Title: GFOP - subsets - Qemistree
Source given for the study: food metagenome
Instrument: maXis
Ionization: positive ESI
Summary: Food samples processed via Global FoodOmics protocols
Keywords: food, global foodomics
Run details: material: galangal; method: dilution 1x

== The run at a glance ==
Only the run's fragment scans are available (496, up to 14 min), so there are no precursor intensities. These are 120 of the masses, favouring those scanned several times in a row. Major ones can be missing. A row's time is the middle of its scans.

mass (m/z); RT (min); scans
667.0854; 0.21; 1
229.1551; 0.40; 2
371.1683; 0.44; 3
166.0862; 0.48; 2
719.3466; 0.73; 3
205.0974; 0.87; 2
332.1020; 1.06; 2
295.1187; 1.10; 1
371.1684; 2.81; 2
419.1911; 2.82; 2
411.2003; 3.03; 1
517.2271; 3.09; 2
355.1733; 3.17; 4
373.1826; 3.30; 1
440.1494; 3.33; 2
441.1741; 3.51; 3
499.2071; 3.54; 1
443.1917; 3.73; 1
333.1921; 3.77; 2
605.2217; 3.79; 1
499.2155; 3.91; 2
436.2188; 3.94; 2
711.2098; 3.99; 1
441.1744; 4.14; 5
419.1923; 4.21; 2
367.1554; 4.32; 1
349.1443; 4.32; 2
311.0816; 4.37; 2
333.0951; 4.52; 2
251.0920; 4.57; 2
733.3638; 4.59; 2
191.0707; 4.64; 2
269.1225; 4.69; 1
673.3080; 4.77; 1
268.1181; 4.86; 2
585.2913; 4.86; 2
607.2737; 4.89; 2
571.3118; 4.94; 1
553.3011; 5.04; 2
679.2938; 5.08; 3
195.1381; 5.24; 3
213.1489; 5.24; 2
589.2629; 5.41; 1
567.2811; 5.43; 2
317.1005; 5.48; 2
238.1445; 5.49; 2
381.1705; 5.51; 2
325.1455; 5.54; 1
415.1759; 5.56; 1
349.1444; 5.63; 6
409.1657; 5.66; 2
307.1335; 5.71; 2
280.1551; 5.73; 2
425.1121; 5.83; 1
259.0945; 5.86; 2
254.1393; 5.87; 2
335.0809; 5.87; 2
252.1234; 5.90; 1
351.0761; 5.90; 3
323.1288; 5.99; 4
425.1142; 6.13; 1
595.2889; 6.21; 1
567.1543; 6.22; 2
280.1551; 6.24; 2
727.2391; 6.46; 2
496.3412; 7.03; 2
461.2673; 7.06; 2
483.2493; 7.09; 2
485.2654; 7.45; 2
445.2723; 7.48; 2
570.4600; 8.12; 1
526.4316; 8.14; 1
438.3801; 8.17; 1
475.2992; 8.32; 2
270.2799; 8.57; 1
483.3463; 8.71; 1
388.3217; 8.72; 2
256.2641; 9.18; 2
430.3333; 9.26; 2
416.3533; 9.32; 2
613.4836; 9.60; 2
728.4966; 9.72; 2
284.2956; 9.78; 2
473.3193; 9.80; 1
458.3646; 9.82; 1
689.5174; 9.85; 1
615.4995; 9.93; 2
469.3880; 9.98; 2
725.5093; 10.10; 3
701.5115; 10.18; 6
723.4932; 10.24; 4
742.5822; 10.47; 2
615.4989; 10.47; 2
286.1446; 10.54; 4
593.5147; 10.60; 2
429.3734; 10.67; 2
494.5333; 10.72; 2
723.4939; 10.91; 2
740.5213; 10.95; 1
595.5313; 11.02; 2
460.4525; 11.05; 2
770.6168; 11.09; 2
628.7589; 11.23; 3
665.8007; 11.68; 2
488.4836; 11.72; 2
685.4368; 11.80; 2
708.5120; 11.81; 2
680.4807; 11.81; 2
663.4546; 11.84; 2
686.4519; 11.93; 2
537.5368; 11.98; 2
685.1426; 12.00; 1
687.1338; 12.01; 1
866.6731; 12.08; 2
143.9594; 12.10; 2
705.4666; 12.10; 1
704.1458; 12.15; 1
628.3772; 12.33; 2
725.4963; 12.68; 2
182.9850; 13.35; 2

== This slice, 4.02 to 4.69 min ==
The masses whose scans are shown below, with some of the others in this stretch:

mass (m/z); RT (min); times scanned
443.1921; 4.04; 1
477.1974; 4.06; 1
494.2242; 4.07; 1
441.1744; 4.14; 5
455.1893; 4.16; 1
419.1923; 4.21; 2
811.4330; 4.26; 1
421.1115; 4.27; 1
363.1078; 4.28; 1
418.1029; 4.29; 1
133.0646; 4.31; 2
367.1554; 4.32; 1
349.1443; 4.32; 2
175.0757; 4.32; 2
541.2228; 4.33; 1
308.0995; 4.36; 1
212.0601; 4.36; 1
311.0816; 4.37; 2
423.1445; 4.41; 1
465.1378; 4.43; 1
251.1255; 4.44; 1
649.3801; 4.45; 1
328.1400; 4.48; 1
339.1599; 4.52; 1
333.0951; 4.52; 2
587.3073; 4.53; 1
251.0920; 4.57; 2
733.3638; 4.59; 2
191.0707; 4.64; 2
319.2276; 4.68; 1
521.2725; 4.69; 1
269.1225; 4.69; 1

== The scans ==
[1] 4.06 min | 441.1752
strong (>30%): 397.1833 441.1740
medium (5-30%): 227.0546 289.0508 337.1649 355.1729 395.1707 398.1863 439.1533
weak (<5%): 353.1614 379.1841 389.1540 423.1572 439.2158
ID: Likely formula C19H30O10 ([M+Na]+, ion C19H30NaO10+). This scan alone may not settle the call.
Peaks:
m/z 227.0546 C10H11O6+
m/z 337.1649 C18H25O6+
m/z 355.1729 C16H28NaO7+
m/z 397.1833 C18H30NaO8+
m/z 441.1740 C19H30NaO10+ precursor
Candidates for C19H30O10 [M+Na]+, with the chance of each:
0.14 CC(C)C1=CC(OC2OC(COC(=O)CC(=O)O)C(O)C(O)C2O)C(C)(O)CC1
0.04 C=CC(C)(O)CCC=C(C)COC1OC(COC(=O)CC(=O)O)C(O)C(O)C1O (in silico)
0.82 none of these

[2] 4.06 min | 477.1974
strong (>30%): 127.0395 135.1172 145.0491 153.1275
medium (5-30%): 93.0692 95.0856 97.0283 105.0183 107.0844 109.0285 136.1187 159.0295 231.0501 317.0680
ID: Ion formula probably C21H33O12+.
Peaks:
m/z 93.0692 C7H9+
m/z 95.0856 C7H11+
m/z 97.0283 C5H5O2+
m/z 105.0183 C3H5O4+
m/z 107.0844 C8H11+
m/z 109.0285 C6H5O2+
m/z 127.0395 C6H7O3+
m/z 135.1172 C10H15+
m/z 145.0491 C6H9O4+
m/z 153.1275 C10H17O+
m/z 159.0295 C6H7O5+
m/z 231.0501 C9H11O7+

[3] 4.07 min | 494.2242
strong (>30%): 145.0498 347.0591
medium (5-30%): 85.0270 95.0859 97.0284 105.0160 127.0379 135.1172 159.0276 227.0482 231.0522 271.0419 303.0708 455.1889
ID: Ion formula probably C21H36NO12+.
Peaks:
m/z 95.0859 C7H11+
m/z 97.0284 C5H5O2+
m/z 127.0379 C6H7O3+
m/z 135.1172 C10H15+
m/z 145.0498 C6H9O4+
m/z 159.0276 C6H7O5+
m/z 303.0708 C12H15O9+

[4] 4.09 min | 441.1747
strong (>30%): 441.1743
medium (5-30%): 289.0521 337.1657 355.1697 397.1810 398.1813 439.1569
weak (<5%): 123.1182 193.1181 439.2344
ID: Ion formula C19H30NaO10+; adduct and structure open. This scan alone may not settle the call.

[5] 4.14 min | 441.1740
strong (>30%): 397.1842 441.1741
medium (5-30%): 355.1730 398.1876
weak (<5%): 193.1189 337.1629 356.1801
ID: Likely formula C19H30O10 ([M+Na]+, ion C19H30NaO10+).
Peaks:
m/z 193.1189 C10H18NaO2+
m/z 355.1730 C16H28NaO7+
m/z 397.1842 C18H30NaO8+
m/z 441.1741 C19H30NaO10+ precursor

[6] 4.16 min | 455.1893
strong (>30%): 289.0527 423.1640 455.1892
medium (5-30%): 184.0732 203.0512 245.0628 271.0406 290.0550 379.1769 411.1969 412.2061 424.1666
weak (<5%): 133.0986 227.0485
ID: Ion formula probably C20H32NaO10+.
Peaks:
m/z 245.0628 C8H14NaO7+
m/z 289.0527 C9H14NaO9+
m/z 411.1969 C19H32NaO8+
m/z 455.1892 C20H32NaO10+ precursor

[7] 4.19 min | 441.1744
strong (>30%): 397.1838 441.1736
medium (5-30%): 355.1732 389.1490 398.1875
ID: Likely formula C19H30O10 ([M+Na]+, ion C19H30NaO10+).
Peaks:
m/z 355.1732 C16H28NaO7+
m/z 397.1838 C18H30NaO8+
m/z 441.1736 C19H30NaO10+ precursor

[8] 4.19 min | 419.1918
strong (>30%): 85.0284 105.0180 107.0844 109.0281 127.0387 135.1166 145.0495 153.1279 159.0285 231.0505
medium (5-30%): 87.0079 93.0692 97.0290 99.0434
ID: Elutes with scan 1, and together they fit one molecule, C19H30O10, as [M+Na]+ there and [M+H]+ here. The ion is then C19H31O10+.
Peaks:
m/z 85.0284 C4H5O2+
m/z 87.0079 C3H3O3+
m/z 93.0692 C7H9+
m/z 97.0290 C5H5O2+
m/z 99.0434 C5H7O2+
m/z 105.0180 C3H5O4+
m/z 107.0844 C8H11+
m/z 109.0281 C6H5O2+
m/z 127.0387 C6H7O3+
m/z 135.1166 C10H15+
m/z 145.0495 C6H9O4+
m/z 153.1279 C10H17O+
m/z 159.0285 C6H7O5+
m/z 231.0505 C9H11O7+
Candidates for C19H30O10 [M+H]+, with the chance of each:
0.13 CC(C)C1=CC(OC2OC(COC(=O)CC(=O)O)C(O)C(O)C2O)C(C)(O)CC1
0.05 CC(C)C1=C(OC2OC(COC(=O)CC(=O)O)C(O)C(O)C2O)CC(C)(O)CC1
0.82 none of these

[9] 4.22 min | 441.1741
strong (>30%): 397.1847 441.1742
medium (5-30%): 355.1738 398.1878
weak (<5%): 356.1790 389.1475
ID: Ion formula C19H30NaO10+; adduct and structure open. This scan alone may not settle the call.

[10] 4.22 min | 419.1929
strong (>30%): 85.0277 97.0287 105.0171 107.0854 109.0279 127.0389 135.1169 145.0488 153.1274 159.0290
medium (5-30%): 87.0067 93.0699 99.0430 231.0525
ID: Comes out with scan 1, and the two masses fit one molecule, C19H30O10, as [M+Na]+ there and [M+H]+ here. The ion is then C19H31O10+.
Peaks:
m/z 85.0277 C4H5O2+
m/z 87.0067 C3H3O3+
m/z 93.0699 C7H9+
m/z 97.0287 C5H5O2+
m/z 99.0430 C5H7O2+
m/z 105.0171 C3H5O4+
m/z 107.0854 C8H11+
m/z 109.0279 C6H5O2+
m/z 127.0389 C6H7O3+
m/z 135.1169 C10H15+
m/z 145.0488 C6H9O4+
m/z 153.1274 C10H17O+
m/z 159.0290 C6H7O5+
Candidates for C19H30O10 [M+H]+, with the chance of each:
0.13 CC(C)C1=CC(OC2OC(COC(=O)CC(=O)O)C(O)C(O)C2O)C(C)(O)CC1
0.05 CC(C)C1=C(OC2OC(COC(=O)CC(=O)O)C(O)C(O)C2O)CC(C)(O)CC1
0.82 none of these

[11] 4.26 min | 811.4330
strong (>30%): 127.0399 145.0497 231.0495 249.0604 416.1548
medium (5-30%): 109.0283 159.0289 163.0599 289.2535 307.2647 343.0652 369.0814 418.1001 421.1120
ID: Ion formula probably C38H67O18+.
Peaks:
m/z 109.0283 C6H5O2+
m/z 145.0497 C6H9O4+
m/z 159.0289 C6H7O5+
m/z 163.0599 C6H11O5+
m/z 231.0495 C9H11O7+
m/z 249.0604 C9H13O8+
m/z 343.0652 C14H15O10+
m/z 369.0814 C16H17O10+
m/z 416.1548 C33H20+•
m/z 421.1120 C20H21O10+

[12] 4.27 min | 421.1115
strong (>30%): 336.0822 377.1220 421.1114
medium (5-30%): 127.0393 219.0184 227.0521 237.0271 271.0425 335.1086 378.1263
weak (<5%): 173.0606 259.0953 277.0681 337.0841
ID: Likely formula C18H22O10 ([M+Na]+, ion C18H22NaO10+).
Peaks:
m/z 127.0393 C6H7O3+
m/z 227.0521 C8H12NaO6+
m/z 259.0953 C15H15O4+
m/z 271.0425 C9H12NaO8+
m/z 277.0681 C12H14NaO6+
m/z 335.1086 C15H20NaO7+
m/z 421.1114 C18H22NaO10+ precursor

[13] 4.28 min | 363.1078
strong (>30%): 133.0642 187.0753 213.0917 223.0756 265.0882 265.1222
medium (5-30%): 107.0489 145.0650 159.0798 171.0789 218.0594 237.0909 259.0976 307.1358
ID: Ion formula probably C18H19O8+.

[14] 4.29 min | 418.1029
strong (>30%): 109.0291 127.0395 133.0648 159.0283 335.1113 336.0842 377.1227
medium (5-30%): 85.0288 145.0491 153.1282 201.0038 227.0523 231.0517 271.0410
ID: Fragments with one fitting formula: 85.0288 C4H5O2+. No confident formula. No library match.

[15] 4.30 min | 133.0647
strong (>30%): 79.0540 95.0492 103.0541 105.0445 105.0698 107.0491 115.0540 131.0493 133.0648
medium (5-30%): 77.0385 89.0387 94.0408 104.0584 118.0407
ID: Ion formula C9H9O+; adduct and structure open.
Peaks:
m/z 77.0385 C6H5+
m/z 79.0540 C6H7+
m/z 89.0387 C7H5+
m/z 94.0408 C6H6O+•
m/z 95.0492 C6H7O+
m/z 103.0541 C8H7+
m/z 105.0698 C8H9+
m/z 107.0491 C7H7O+
m/z 115.0540 C9H7+
m/z 118.0407 C8H6O+•
m/z 133.0648 C9H9O+ precursor
Candidates for C9H8O [M+H]+, with the chance of each:
0.17 2H-1-Benzopyran, C1=Cc2ccccc2OC1
0.08 4-prop-2-ynylphenol, C#CCc1ccc(O)cc1
0.75 none of these

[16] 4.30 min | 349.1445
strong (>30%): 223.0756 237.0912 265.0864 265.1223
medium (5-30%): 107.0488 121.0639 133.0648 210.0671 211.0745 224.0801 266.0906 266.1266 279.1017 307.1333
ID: Ion formula probably C22H21O4+.
Peaks:
m/z 107.0488 C7H7O+
m/z 121.0639 C8H9O+
m/z 133.0648 C9H9O+
m/z 210.0671 C14H10O2+•
m/z 211.0745 C14H11O2+
m/z 223.0756 C15H11O2+
m/z 237.0912 C16H13O2+
m/z 265.0864 C17H13O3+
m/z 265.1223 C18H17O2+
m/z 279.1017 C18H15O3+
m/z 307.1333 C20H19O3+

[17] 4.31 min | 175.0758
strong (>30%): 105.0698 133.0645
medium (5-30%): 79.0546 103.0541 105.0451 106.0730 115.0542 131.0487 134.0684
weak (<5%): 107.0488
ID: Ion formula C11H11O2+; adduct and structure open.
Peaks:
m/z 79.0546 C6H7+
m/z 103.0541 C8H7+
m/z 105.0698 C8H9+
m/z 107.0488 C7H7O+
m/z 115.0542 C9H7+
m/z 131.0487 C9H7O+
m/z 133.0645 C9H9O+

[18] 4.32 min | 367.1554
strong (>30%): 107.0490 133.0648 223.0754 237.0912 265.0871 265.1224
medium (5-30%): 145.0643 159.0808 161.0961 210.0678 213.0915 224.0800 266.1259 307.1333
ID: Ion formula probably C22H23O5+. Another ion of the same compound would help confirm this.
Peaks:
m/z 107.0490 C7H7O+
m/z 133.0648 C9H9O+
m/z 145.0643 C10H9O+
m/z 159.0808 C11H11O+
m/z 161.0961 C11H13O+
m/z 210.0678 C14H10O2+•
m/z 213.0915 C14H13O2+
m/z 223.0754 C15H11O2+
m/z 237.0912 C16H13O2+
m/z 265.1224 C18H17O2+
m/z 307.1333 C20H19O3+

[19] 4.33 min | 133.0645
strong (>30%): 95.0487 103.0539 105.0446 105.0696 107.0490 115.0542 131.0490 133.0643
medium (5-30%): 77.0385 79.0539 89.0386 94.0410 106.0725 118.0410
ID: Ion formula C9H9O+; adduct and structure open.
Peaks:
m/z 77.0385 C6H5+
m/z 79.0539 C6H7+
m/z 89.0386 C7H5+
m/z 94.0410 C6H6O+•
m/z 95.0487 C6H7O+
m/z 103.0539 C8H7+
m/z 105.0696 C8H9+
m/z 107.0490 C7H7O+
m/z 115.0542 C9H7+
m/z 118.0410 C8H6O+•
m/z 133.0643 C9H9O+ precursor

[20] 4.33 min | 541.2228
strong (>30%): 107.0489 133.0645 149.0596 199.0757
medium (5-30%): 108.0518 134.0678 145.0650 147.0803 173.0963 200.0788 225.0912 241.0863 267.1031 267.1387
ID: Likely formula C33H32O7 ([M+H]+, ion C33H33O7+).
Peaks:
m/z 107.0489 C7H7O+
m/z 133.0645 C9H9O+
m/z 145.0650 C10H9O+
m/z 147.0803 C10H11O+
m/z 149.0596 C9H9O2+
m/z 173.0963 C12H13O+
m/z 199.0757 C13H11O2+
m/z 225.0912 C15H13O2+
m/z 241.0863 C15H13O3+

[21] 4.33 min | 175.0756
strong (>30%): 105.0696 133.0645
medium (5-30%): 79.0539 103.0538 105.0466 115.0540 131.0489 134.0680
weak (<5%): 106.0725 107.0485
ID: Ion formula C11H11O2+; adduct and structure open.
Peaks:
m/z 79.0539 C6H7+
m/z 103.0538 C8H7+
m/z 105.0696 C8H9+
m/z 107.0485 C7H7O+
m/z 115.0540 C9H7+
m/z 131.0489 C9H7O+
m/z 133.0645 C9H9O+

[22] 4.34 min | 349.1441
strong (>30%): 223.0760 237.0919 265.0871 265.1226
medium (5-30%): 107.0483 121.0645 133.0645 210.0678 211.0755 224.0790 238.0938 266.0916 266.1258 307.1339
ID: Ion formula probably C22H21O4+.
Peaks:
m/z 107.0483 C7H7O+
m/z 121.0645 C8H9O+
m/z 133.0645 C9H9O+
m/z 210.0678 C14H10O2+•
m/z 211.0755 C14H11O2+
m/z 223.0760 C15H11O2+
m/z 265.1226 C18H17O2+

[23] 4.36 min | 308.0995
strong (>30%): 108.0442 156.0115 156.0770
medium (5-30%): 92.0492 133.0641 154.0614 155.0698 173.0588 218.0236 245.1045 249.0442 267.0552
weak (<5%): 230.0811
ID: Ion formula probably C12H14N5O5+.
Peaks:
m/z 92.0492 C6H6N+
m/z 108.0442 C6H6NO+
m/z 133.0641 C9H9O+
m/z 154.0614 C6H8N3O2+
m/z 155.0698 C8H11O3+
m/z 156.0770 C6H10N3O2+

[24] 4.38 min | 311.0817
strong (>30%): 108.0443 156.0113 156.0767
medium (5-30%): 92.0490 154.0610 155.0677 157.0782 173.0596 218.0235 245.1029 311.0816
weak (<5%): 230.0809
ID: [M+H]+ of C12H14N4O4S, probably Sulfadimethoxine, COc1cc(NS(=O)(=O)c2ccc(N)cc2)nc(OC)n1. Likely class: Benzene and substituted derivatives.
Peaks:
m/z 92.0490 C6H6N+
m/z 108.0443 C6H6NO+
m/z 154.0610 C6H8N3O2+
m/z 156.0113 C6H6NO2S+
m/z 156.0767 C6H10N3O2+
m/z 218.0235 C6H8N3O4S+
m/z 245.1029 C12H13N4O2+
m/z 311.0816 C12H15N4O4S+ precursor
Candidates for C12H14N4O4S [M+H]+, with the chance of each:
0.79 Sulfadimethoxine, COc1cc(NS(=O)(=O)c2ccc(N)cc2)nc(OC)n1
0.09 sulphamoprine, COc1cc(OC)nc(NS(=O)(=O)c2ccc(N)cc2)n1
0.05 Sulfadoxine, COc1ncnc(NS(=O)(=O)c2ccc(N)cc2)c1OC
0.07 none of these

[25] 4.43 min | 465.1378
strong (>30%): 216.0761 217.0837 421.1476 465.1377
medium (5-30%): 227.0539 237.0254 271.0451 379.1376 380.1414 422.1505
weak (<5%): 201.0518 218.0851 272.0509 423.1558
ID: Likely formula C20H26O11 ([M+Na]+, ion C20H26NaO11+).
Peaks:
m/z 201.0518 C10H10NaO3+
m/z 216.0761 C11H13NaO3+•
m/z 217.0837 C11H14NaO3+
m/z 227.0539 C10H11O6+
m/z 271.0451 C11H11O8+
m/z 379.1376 C19H23O8+
m/z 421.1476 C19H26NaO9+
m/z 465.1377 C20H26NaO11+ precursor
Candidates for C20H26O11 [M+Na]+, with the chance of each:
0.18 CC=Cc1cc(OC)c(OC2OC(COC(=O)CC(=O)O)C(O)C(O)C2O)c(OC)c1 (in silico)
0.82 none of these

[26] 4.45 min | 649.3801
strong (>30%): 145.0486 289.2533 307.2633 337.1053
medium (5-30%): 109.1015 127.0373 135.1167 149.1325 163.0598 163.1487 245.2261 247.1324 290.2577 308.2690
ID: Likely formula C32H56O13 ([M+H]+, ion C32H57O13+). Likely class: Prenol lipids.
Peaks:
m/z 109.1015 C8H13+
m/z 135.1167 C10H15+
m/z 145.0486 C6H9O4+
m/z 149.1325 C11H17+
m/z 163.0598 C6H11O5+
m/z 163.1487 C12H19+
m/z 245.2261 C18H29+
m/z 247.1324 C15H19O3+
m/z 307.2633 C20H35O2+
m/z 337.1053 C20H17O5+
Candidates for C32H56O13 [M+H]+, with the chance of each:
0.14 Lyciumoside III, C=CC(C)(CCC=C(C)CCC=C(C)CCC(OC1OC(CO)C(O)C(O)C1O)C(C)(C)O)OC1OC(CO)C(O)C(O)C1O
0.09 C=C1CC(O)C2C(C)(COC3OC(CO)C(O)C(O)C3O)CCCC2(C)C1CCC(C)CCOC1OC(CO)C(O)C(O)C1O
0.77 none of these

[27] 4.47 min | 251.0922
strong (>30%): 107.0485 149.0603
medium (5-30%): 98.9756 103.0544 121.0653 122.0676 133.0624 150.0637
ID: Ion formula C13H15O5+; adduct and structure open. This scan alone may not settle the call.
Peaks:
m/z 103.0544 C8H7+
m/z 107.0485 C7H7O+
m/z 121.0653 C8H9O+
m/z 149.0603 C9H9O2+

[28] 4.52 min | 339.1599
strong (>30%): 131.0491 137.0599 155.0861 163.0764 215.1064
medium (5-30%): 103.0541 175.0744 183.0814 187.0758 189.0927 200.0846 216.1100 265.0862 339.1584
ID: Ion formula C21H23O4+; adduct and structure open.
Peaks:
m/z 103.0541 C8H7+
m/z 131.0491 C9H7O+
m/z 137.0599 C8H9O2+
m/z 155.0861 C12H11+
m/z 175.0744 C11H11O2+
m/z 187.0758 C12H11O2+
m/z 215.1064 C14H15O2+
m/z 265.0862 C17H13O3+
m/z 339.1584 C21H23O4+ precursor

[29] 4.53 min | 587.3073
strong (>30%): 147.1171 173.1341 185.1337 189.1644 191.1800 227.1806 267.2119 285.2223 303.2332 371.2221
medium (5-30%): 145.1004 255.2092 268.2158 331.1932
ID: Likely formula C29H46O12 ([M+H]+, ion C29H47O12+).

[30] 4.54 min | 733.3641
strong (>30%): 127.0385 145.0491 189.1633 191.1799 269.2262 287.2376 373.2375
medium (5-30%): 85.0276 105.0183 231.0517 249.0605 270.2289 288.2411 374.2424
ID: Likely formula C35H56O16 ([M+H]+, ion C35H57O16+). Likely class: Prenol lipids.
Peaks:
m/z 85.0276 C4H5O2+
m/z 105.0183 C3H5O4+
m/z 127.0385 C6H7O3+
m/z 145.0491 C6H9O4+
m/z 189.1633 C14H21+
m/z 191.1799 C14H23+
m/z 249.0605 C9H13O8+
m/z 269.2262 C20H29+
m/z 373.2375 C23H33O4+

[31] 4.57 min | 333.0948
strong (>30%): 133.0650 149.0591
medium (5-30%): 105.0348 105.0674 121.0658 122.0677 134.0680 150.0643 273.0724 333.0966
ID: Likely formula C15H18O7 ([M+Na]+, ion C15H18NaO7+).
Peaks:
m/z 133.0650 C9H9O+
m/z 149.0591 C9H9O2+
m/z 273.0724 C13H14NaO5+
m/z 333.0966 C15H18NaO7+ precursor
Candidates for C15H18O7 [M+Na]+, with the chance of each:
0.11 [3,5-bis(acetyloxymethyl)-4-hydroxyphenyl]methyl acetate, CC(=O)OCc1cc(COC(C)=O)c(O)c(COC(C)=O)c1
0.89 none of these

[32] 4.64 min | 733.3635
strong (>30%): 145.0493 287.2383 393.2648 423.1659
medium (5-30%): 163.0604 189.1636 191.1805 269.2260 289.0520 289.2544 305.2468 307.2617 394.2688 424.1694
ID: Ion formula probably C35H57O16+. This scan alone may not settle the call.
Peaks:
m/z 145.0493 C6H9O4+
m/z 163.0604 C6H11O5+
m/z 189.1636 C14H21+
m/z 269.2260 C20H29+
m/z 305.2468 C20H33O2+
m/z 307.2617 C20H35O2+
m/z 423.1659 C21H27O9+

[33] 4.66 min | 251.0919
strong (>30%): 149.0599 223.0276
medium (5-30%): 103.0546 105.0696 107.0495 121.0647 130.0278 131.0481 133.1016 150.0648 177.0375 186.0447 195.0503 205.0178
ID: Ion formula C13H15O5+; adduct and structure open.
Peaks:
m/z 103.0546 C8H7+
m/z 105.0696 C8H9+
m/z 107.0495 C7H7O+
m/z 121.0647 C8H9O+
m/z 131.0481 C9H7O+
m/z 133.1016 C10H13+
m/z 149.0599 C9H9O2+
Candidates for C13H16O6 [M+H-H2O]+, with the chance of each:
0.10 genipin 10-acetate, COC(=O)C1=COC(O)C2C(COC(C)=O)=CCC12
0.90 none of these

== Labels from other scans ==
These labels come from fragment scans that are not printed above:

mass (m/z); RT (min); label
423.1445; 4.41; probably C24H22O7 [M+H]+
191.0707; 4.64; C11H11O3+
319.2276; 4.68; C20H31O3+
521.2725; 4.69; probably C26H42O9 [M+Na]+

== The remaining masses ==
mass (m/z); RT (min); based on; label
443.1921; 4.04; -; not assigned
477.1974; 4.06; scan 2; tentatively C21H33O12+
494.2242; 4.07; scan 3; tentatively C21H36NO12+
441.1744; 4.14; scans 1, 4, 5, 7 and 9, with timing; probably [M+Na]+ of the molecule that gives 419.1923 (C19H30O10)
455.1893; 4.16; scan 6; tentatively C20H32NaO10+
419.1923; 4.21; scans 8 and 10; probably C19H30O10 [M+H]+
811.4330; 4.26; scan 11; tentatively C38H67O18+
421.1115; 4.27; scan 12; probably C18H22O10 [M+Na]+
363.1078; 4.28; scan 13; tentatively C18H19O8+
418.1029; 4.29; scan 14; not assigned
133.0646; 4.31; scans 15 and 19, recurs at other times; C9H9O+ (perhaps background, or a peak's tail)
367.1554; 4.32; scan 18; tentatively C22H23O5+
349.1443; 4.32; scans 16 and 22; tentatively C22H21O4+
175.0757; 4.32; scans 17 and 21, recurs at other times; C11H11O2+ (perhaps background, or a peak's tail)
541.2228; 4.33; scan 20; probably C33H32O7 [M+H]+
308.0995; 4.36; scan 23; tentatively C12H14N5O5+
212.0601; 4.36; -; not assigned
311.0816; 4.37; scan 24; likely Sulfadimethoxine, C12H14N4O4S [M+H]+, often an added standard
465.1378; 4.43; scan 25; probably C20H26O11 [M+Na]+
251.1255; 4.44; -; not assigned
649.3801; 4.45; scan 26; probably C32H56O13 [M+H]+
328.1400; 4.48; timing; probably [M+NH4]+ of the molecule that gives 333.0951 (C15H18O7)
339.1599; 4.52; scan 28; C21H23O4+
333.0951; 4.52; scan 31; probably C15H18O7 [M+Na]+
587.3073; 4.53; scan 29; probably C29H46O12 [M+H]+
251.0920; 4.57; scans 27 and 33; probably C13H15O5+
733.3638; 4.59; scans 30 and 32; probably C35H56O16 [M+H]+
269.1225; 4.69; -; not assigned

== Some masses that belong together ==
- At 4.21 min, 2 masses probably come from one molecule, C19H30O10: 419.1923 [M+H]+ and 441.1744 [M+Na]+.
- At 4.52 min, 2 masses probably come from one molecule, C15H18O7: 333.0951 [M+Na]+ and 328.1400 [M+NH4]+.